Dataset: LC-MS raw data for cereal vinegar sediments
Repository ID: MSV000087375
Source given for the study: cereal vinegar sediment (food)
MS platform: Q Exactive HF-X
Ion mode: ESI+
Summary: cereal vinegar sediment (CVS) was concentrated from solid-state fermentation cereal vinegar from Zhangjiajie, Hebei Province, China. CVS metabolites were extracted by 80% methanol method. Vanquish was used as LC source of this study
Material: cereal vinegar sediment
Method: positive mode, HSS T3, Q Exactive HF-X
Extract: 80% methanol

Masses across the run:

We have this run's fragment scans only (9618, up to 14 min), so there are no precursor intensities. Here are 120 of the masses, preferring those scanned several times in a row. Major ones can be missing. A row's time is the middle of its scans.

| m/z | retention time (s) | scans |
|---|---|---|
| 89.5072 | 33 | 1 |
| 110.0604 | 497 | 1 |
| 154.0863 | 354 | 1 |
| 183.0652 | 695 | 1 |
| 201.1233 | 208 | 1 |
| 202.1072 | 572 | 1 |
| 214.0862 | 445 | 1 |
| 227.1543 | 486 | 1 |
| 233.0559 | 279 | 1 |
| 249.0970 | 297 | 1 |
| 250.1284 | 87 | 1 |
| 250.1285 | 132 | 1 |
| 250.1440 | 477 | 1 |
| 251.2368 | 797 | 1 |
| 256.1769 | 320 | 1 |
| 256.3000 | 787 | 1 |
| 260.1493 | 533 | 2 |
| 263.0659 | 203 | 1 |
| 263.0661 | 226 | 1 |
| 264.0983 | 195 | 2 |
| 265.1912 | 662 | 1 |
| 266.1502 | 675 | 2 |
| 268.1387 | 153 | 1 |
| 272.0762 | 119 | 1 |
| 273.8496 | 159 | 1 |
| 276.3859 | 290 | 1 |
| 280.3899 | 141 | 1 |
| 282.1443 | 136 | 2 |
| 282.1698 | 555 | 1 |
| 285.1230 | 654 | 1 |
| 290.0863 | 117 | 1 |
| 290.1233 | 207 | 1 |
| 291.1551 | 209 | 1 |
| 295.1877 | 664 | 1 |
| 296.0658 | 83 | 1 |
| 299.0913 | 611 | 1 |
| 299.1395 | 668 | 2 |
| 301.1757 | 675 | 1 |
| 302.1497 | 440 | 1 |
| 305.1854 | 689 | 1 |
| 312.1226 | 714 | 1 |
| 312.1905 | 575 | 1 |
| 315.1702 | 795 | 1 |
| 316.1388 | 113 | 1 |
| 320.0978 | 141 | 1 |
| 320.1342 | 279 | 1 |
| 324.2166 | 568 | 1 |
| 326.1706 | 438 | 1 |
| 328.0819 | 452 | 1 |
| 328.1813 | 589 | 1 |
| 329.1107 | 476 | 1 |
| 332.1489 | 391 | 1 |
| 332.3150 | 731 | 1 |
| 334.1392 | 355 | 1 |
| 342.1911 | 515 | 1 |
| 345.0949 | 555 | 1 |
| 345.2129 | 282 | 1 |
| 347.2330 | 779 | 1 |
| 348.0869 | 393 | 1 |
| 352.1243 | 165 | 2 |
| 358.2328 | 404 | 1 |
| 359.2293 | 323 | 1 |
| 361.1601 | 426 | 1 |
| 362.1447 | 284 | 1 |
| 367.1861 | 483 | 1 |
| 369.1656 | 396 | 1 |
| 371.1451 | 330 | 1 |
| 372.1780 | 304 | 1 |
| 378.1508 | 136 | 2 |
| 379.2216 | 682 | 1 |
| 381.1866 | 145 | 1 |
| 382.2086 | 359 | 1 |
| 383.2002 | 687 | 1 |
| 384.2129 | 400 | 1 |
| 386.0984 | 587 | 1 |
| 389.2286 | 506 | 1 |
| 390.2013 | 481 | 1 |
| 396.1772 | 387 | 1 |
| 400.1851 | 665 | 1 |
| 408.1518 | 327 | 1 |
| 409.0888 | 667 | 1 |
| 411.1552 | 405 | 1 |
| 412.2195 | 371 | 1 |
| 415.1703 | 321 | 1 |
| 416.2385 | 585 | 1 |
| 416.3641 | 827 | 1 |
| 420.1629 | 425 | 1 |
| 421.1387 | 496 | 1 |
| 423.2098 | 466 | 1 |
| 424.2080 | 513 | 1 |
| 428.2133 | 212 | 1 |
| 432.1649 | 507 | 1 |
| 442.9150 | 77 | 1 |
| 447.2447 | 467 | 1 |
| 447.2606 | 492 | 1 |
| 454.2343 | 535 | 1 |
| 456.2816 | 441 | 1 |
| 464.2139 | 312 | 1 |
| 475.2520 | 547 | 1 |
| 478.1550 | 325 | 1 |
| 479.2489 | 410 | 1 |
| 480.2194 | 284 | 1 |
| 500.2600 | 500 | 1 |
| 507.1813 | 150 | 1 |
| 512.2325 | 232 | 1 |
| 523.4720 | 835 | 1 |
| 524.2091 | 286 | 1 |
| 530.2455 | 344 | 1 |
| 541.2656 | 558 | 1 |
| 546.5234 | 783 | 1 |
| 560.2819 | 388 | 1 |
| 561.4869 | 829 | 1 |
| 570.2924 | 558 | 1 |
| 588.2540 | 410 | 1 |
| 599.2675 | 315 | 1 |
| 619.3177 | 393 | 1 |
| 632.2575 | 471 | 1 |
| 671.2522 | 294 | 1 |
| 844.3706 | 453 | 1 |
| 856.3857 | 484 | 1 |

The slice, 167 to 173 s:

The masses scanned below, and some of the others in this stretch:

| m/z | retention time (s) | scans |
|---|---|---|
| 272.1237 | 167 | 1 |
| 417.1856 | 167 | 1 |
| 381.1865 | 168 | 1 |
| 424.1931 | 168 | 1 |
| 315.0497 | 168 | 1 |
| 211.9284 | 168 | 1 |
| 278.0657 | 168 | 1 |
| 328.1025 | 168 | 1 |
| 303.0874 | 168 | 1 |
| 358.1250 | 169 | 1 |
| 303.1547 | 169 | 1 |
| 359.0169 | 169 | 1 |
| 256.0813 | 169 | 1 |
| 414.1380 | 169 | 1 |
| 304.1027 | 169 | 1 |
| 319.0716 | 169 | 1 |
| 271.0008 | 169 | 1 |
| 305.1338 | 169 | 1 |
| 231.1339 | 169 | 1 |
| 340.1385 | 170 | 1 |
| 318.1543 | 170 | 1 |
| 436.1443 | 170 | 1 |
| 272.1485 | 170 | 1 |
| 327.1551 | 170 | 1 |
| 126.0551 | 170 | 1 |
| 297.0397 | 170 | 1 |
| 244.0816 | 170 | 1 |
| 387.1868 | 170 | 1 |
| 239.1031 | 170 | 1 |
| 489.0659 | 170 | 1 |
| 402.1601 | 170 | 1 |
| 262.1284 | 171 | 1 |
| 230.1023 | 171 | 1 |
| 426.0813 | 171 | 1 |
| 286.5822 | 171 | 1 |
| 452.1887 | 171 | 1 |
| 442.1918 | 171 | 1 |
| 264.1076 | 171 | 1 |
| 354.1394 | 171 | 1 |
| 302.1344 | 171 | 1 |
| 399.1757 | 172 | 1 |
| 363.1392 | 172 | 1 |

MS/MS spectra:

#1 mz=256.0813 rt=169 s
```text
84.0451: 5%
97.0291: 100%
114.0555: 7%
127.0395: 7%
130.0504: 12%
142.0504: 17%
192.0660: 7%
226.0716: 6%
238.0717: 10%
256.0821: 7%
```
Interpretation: The ion is C11H14NO6+. Likely class: Carboxylic acids and derivatives.
Peak formulas, by exact mass: m/z 84.0451 C4H6NO+; m/z 97.0291 C5H5O2+; m/z 114.0555 C5H8NO2+; m/z 127.0395 C6H7O3+; m/z 130.0504 C5H8NO3+; m/z 142.0504 C6H8NO3+; m/z 192.0660 C10H10NO3+; m/z 226.0716 C10H12NO5+; m/z 238.0717 C11H12NO5+; m/z 256.0821 precursor

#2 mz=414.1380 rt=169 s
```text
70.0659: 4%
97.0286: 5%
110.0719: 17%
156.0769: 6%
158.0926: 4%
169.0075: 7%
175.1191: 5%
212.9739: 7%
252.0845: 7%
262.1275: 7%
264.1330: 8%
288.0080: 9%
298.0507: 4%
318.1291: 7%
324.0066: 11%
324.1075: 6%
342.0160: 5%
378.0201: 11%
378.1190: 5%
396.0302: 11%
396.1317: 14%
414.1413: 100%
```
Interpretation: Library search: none. No formula scored well. Neutral losses: 2 H2O to 378.1190. By mass alone: 158.0926 C6H12N3O2+, 156.0769 C6H10N3O2+, 110.0719 C5H8N3+, 97.0286 C5H5O2+, 70.0659 C4H8N+. Commonly read as 110.0719 (histidine immonium), 70.0659 (proline immonium), though other structures fit.

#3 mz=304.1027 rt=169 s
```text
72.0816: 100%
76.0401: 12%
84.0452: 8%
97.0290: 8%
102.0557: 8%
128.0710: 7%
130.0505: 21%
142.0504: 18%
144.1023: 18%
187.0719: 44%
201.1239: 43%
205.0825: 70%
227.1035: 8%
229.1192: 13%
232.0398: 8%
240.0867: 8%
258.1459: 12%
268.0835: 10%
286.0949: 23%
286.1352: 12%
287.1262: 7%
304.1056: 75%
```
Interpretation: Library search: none. No formula scored well. Neutral losses: C6H10O5 to 142.0504. By mass alone: 144.1023 C7H14NO2+, 142.0504 C6H8NO3+, 130.0505 C5H8NO3+, 128.0710 C6H10NO2+, 102.0557 C4H8NO2+, 97.0290 C5H5O2+, 84.0452 C4H6NO+, 76.0401 C2H6NO2+, 72.0816 C4H10N+.

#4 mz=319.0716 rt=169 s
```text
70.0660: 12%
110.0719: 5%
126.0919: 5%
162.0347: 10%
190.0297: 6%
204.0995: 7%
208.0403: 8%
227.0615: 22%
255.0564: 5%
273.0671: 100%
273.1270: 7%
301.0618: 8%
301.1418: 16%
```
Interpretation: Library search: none. Candidate ion formulas, none certain: C18H11N2O4+ 0.85. The first would be C18H10N2O4 as [M+H]+. Neutral losses: CH2O2 to 273.0671. By mass alone: 70.0660 C4H8N+.

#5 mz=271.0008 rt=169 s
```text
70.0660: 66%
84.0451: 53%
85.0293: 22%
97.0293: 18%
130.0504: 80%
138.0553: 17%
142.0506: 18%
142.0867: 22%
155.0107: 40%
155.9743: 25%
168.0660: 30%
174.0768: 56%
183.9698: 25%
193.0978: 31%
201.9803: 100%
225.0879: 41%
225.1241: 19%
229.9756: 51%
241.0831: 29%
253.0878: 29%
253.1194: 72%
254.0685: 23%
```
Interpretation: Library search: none. No formula scored well. By mass alone: 97.0293 C5H5O2+, 85.0293 C4H5O2+, 70.0660 C4H8N+. Commonly read as 70.0660 (proline immonium), though other structures fit.

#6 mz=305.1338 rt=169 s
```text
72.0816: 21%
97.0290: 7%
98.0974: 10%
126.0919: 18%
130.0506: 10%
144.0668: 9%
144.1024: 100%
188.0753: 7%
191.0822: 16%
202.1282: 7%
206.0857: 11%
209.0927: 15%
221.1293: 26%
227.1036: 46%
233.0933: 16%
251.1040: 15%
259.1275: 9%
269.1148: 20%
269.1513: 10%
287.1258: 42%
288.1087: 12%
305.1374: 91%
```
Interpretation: The ion is C12H21N2O7+. This ion alone may not settle the call.
Peak formulas, by exact mass: m/z 72.0816 C4H10N+; m/z 97.0290 C5H5O2+; m/z 98.0974 C6H12N+; m/z 126.0919 C7H12NO+; m/z 130.0506 C5H8NO3+; m/z 144.0668 C6H10NO3+; m/z 144.1024 C7H14NO2+; m/z 191.0822 C10H11N2O2+; m/z 209.0927 C10H13N2O3+; m/z 227.1036 C10H15N2O4+; m/z 233.0933 C12H13N2O3+; m/z 251.1040 C12H15N2O4+; m/z 269.1148 C12H17N2O5+; m/z 287.1258 C12H19N2O6+; m/z 288.1087 C12H18NO7+; m/z 305.1374 precursor

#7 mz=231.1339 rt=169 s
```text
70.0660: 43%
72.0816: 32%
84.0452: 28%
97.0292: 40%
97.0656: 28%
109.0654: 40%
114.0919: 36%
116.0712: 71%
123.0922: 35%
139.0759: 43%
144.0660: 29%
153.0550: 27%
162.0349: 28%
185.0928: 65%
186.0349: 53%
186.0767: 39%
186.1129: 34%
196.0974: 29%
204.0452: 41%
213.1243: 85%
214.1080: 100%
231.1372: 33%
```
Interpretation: The ion is C10H19N2O4+.
Peak formulas, by exact mass: m/z 70.0660 C4H8N+; m/z 72.0816 C4H10N+; m/z 84.0452 C4H6NO+; m/z 97.0292 C5H5O2+; m/z 97.0656 C6H9O+; m/z 109.0654 C7H9O+; m/z 114.0919 C6H12NO+; m/z 116.0712 C5H10NO2+; m/z 123.0922 C7H11N2+; m/z 139.0759 C8H11O2+; m/z 144.0660 C6H10NO3+; m/z 153.0550 C8H9O3+; m/z 185.0928 C8H13N2O3+; m/z 186.0767 C8H12NO4+; m/z 186.1129 C9H16NO3+; m/z 196.0974 C10H14NO3+; m/z 213.1243 C10H17N2O3+; m/z 214.1080 C10H16NO4+; m/z 231.1372 precursor

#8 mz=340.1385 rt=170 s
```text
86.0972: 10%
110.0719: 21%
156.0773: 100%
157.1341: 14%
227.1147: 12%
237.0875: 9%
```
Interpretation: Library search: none. No formula scored well. By mass alone: 157.1341 C8H17N2O+, 156.0773 C6H10N3O2+, 110.0719 C5H8N3+, 86.0972 C5H12N+. Commonly read as 110.0719 (histidine immonium), though other structures fit.

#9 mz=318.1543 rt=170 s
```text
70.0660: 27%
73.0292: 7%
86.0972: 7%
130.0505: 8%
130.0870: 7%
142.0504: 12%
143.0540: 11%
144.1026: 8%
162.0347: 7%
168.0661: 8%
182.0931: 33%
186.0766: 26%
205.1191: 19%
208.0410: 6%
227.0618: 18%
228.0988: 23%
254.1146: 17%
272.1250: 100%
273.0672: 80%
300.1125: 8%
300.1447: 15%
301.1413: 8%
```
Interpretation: Tentative composition C14H24NO7+. The call may need more than this one scan.

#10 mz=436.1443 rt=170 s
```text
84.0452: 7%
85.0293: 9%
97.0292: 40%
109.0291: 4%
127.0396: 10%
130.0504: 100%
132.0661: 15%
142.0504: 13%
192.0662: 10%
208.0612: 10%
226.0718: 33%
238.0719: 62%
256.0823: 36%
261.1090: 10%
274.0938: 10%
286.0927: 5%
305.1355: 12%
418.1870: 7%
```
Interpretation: The ion is C17H26NO12+.
Peak formulas, by exact mass: m/z 84.0452 C4H6NO+; m/z 85.0293 C4H5O2+; m/z 97.0292 C5H5O2+; m/z 109.0291 C6H5O2+; m/z 127.0396 C6H7O3+; m/z 130.0504 C5H8NO3+; m/z 132.0661 C5H10NO3+; m/z 142.0504 C6H8NO3+; m/z 192.0662 C10H10NO3+; m/z 208.0612 C10H10NO4+; m/z 226.0718 C10H12NO5+; m/z 238.0719 C11H12NO5+; m/z 256.0823 C11H14NO6+; m/z 274.0938 C11H16NO7+; m/z 286.0927 C12H16NO7+

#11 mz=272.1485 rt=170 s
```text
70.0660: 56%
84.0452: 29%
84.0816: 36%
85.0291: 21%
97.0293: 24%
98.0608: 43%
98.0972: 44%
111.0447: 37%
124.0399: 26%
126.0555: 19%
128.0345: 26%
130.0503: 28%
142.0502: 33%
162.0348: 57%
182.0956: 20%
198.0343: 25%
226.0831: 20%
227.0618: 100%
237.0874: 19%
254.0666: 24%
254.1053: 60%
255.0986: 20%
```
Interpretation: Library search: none. No formula scored well. By mass alone: 142.0502 C6H8NO3+, 130.0503 C5H8NO3+, 128.0345 C5H6NO3+, 126.0555 C6H8NO2+, 124.0399 C6H6NO2+, 111.0447 C6H7O2+, 98.0972 C6H12N+, 98.0608 C5H8NO+, 97.0293 C5H5O2+, 85.0291 C4H5O2+, 84.0816 C5H10N+, 84.0452 C4H6NO+, 70.0660 C4H8N+. Commonly read as 84.0816 (lysine or pipecolate immonium), 84.0452 (glutamate or glutamine fragment), 70.0660 (proline immonium), though other structures fit.

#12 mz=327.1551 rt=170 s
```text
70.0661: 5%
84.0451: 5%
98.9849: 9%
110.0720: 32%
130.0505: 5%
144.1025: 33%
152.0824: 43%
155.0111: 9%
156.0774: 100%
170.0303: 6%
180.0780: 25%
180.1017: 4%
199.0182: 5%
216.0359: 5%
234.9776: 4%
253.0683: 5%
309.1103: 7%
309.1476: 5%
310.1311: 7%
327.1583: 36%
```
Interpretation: Tentative composition C15H23N2O6+. This ion alone may not settle the call.

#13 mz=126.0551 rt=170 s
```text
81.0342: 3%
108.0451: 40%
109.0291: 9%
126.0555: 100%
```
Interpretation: The ion is C6H8NO2+.
Peak formulas, by exact mass: m/z 81.0342 C5H5O+; m/z 108.0451 C6H6NO+; m/z 109.0291 C6H5O2+; m/z 126.0555 precursor

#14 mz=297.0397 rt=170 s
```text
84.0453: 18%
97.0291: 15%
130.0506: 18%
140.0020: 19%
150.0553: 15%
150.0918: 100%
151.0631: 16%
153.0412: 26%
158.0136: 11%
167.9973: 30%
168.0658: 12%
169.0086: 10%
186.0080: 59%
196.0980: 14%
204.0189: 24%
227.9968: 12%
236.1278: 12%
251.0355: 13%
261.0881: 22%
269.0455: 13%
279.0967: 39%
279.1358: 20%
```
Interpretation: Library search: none. No formula scored well. Neutral losses: CO to 269.0455, CH2O2 to 251.0355, C5H7NO3 to 167.9973. By mass alone: 130.0506 C5H8NO3+, 97.0291 C5H5O2+, 84.0453 C4H6NO+. Commonly read as 84.0453 (glutamate or glutamine fragment), though other structures fit.

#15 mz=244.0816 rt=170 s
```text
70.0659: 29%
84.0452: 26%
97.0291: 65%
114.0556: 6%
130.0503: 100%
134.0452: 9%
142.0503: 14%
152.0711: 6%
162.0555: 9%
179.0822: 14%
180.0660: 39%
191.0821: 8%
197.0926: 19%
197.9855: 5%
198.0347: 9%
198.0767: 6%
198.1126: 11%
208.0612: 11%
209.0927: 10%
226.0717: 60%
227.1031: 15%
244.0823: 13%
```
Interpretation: The ion is C10H14NO6+. Likely class: Carboxylic acids and derivatives.
Peak formulas, by exact mass: m/z 70.0659 C4H8N+; m/z 84.0452 C4H6NO+; m/z 97.0291 C5H5O2+; m/z 114.0556 C5H8NO2+; m/z 130.0503 C5H8NO3+; m/z 134.0452 C4H8NO4+; m/z 142.0503 C6H8NO3+; m/z 152.0711 C8H10NO2+; m/z 162.0555 C9H8NO2+; m/z 180.0660 C9H10NO3+; m/z 198.0767 C9H12NO4+; m/z 208.0612 C10H10NO4+; m/z 226.0717 C10H12NO5+; m/z 244.0823 precursor

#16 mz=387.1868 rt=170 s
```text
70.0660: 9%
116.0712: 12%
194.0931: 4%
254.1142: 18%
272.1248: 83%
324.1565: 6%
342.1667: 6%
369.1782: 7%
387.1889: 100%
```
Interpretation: Likely formula C16H26N4O7 ([M+H]+, ion C16H27N4O7+). Likely class: Carboxylic acids and derivatives.
Peak formulas, by exact mass: m/z 70.0660 C4H8N+; m/z 116.0712 C5H10NO2+; m/z 194.0931 C9H12N3O2+; m/z 254.1142 C11H16N3O4+; m/z 272.1248 C11H18N3O5+; m/z 324.1565 C15H22N3O5+; m/z 342.1667 C15H24N3O6+; m/z 369.1782 C16H25N4O6+; m/z 387.1889 precursor

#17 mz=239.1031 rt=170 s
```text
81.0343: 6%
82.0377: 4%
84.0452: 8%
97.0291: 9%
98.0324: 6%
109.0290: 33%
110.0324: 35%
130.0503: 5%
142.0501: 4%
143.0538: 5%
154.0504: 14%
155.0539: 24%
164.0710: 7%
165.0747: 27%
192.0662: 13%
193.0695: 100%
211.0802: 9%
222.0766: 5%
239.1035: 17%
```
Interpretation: Tentative composition C11H15N2O4+.

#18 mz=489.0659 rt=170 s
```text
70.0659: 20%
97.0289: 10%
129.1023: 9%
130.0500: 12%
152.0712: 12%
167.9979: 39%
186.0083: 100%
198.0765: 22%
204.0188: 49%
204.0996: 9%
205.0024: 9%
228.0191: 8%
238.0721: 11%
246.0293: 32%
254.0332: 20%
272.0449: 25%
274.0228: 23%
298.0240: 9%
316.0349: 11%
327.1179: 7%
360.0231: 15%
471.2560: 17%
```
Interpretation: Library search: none. No formula scored well. By mass alone: 152.0712 C8H10NO2+, 130.0500 C5H8NO3+, 97.0289 C5H5O2+, 70.0659 C4H8N+. Commonly read as 70.0659 (proline immonium), though other structures fit.

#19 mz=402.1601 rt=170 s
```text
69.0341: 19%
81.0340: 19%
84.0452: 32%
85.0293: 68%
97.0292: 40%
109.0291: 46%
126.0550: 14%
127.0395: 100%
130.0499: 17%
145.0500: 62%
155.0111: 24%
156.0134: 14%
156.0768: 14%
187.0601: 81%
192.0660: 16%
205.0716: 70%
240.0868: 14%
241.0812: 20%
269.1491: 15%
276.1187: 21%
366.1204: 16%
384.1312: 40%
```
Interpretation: The ion is C14H28NO12+.
Peak formulas, by exact mass: m/z 69.0341 C4H5O+; m/z 81.0340 C5H5O+; m/z 85.0293 C4H5O2+; m/z 97.0292 C5H5O2+; m/z 109.0291 C6H5O2+; m/z 127.0395 C6H7O3+; m/z 145.0500 C6H9O4+; m/z 187.0601 C8H11O5+; m/z 192.0660 C10H10NO3+; m/z 205.0716 C8H13O6+; m/z 240.0868 C11H14NO5+

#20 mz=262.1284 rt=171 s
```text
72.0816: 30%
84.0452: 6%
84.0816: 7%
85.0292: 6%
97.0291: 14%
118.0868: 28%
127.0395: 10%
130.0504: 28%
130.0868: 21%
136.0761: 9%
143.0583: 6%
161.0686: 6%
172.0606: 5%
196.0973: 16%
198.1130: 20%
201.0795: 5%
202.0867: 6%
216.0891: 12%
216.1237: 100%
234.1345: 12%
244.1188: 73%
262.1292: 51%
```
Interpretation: The ion is C11H20NO6+. Likely class: Carboxylic acids and derivatives.
Peak formulas, by exact mass: m/z 72.0816 C4H10N+; m/z 84.0452 C4H6NO+; m/z 84.0816 C5H10N+; m/z 85.0292 C4H5O2+; m/z 97.0291 C5H5O2+; m/z 118.0868 C5H12NO2+; m/z 127.0395 C6H7O3+; m/z 130.0504 C5H8NO3+; m/z 130.0868 C6H12NO2+; m/z 136.0761 C8H10NO+; m/z 172.0606 C7H10NO4+; m/z 196.0973 C10H14NO3+; m/z 198.1130 C10H16NO3+; m/z 216.1237 C10H18NO4+; m/z 234.1345 C10H20NO5+; m/z 244.1188 C11H18NO5+; m/z 262.1292 precursor

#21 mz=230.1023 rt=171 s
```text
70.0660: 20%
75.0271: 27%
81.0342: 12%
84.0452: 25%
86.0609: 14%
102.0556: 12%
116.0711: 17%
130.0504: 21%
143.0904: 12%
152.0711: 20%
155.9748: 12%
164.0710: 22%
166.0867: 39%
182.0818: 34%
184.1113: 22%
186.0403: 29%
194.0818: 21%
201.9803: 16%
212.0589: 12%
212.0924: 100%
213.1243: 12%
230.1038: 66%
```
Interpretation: The ion is C10H16NO5+.
Peak formulas, by exact mass: m/z 70.0660 C4H8N+; m/z 81.0342 C5H5O+; m/z 84.0452 C4H6NO+; m/z 86.0609 C4H8NO+; m/z 102.0556 C4H8NO2+; m/z 116.0711 C5H10NO2+; m/z 130.0504 C5H8NO3+; m/z 152.0711 C8H10NO2+; m/z 164.0710 C9H10NO2+; m/z 166.0867 C9H12NO2+; m/z 182.0818 C9H12NO3+; m/z 186.0403 C7H8NO5+; m/z 194.0818 C10H12NO3+; m/z 212.0924 C10H14NO4+; m/z 230.1038 precursor

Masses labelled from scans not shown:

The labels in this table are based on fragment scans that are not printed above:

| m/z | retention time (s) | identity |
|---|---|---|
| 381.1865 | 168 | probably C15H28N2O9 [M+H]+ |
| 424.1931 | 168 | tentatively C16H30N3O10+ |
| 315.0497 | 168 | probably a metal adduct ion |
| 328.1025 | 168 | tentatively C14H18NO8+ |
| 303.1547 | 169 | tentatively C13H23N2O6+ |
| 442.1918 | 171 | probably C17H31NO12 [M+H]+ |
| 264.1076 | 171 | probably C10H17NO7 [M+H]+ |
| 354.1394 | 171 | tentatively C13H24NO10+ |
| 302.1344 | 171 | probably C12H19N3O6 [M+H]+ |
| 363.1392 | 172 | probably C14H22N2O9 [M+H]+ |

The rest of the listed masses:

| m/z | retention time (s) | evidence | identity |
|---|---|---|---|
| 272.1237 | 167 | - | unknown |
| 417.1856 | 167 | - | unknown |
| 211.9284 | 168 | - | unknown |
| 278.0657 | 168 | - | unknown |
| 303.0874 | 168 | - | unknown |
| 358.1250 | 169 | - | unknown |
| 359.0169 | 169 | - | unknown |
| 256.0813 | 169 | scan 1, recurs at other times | C11H14NO6+ (perhaps background, or a peak's tail) |
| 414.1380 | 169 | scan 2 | unknown |
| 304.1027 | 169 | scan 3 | unknown |
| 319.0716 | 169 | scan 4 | unknown |
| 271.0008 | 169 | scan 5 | unknown |
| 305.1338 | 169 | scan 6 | probably C12H21N2O7+ |
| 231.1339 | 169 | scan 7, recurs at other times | C10H19N2O4+ (perhaps background, or a peak's tail) |
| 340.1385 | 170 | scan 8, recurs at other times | unknown (perhaps background, or a peak's tail) |
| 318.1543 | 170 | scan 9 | tentatively C14H24NO7+ |
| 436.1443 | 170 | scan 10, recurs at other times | C17H26NO12+ (perhaps background, or a peak's tail) |
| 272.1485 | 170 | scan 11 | unknown |
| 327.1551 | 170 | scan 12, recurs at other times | tentatively C15H23N2O6+ (perhaps background, or a peak's tail) |
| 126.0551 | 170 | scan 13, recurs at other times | C6H8NO2+ (perhaps background, or a peak's tail) |
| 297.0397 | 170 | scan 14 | unknown |
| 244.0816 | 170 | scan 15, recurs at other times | C10H14NO6+ (perhaps background, or a peak's tail) |
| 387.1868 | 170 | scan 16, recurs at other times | probably C16H26N4O7 [M+H]+ (perhaps background, or a peak's tail) |
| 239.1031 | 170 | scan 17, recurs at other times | tentatively C11H15N2O4+ (perhaps background, or a peak's tail) |
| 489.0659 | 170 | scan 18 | unknown |
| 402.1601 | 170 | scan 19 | C14H28NO12+ |
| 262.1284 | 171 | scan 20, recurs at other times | C11H20NO6+ (perhaps background, or a peak's tail) |
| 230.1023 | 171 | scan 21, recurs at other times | C10H16NO5+ (perhaps background, or a peak's tail) |
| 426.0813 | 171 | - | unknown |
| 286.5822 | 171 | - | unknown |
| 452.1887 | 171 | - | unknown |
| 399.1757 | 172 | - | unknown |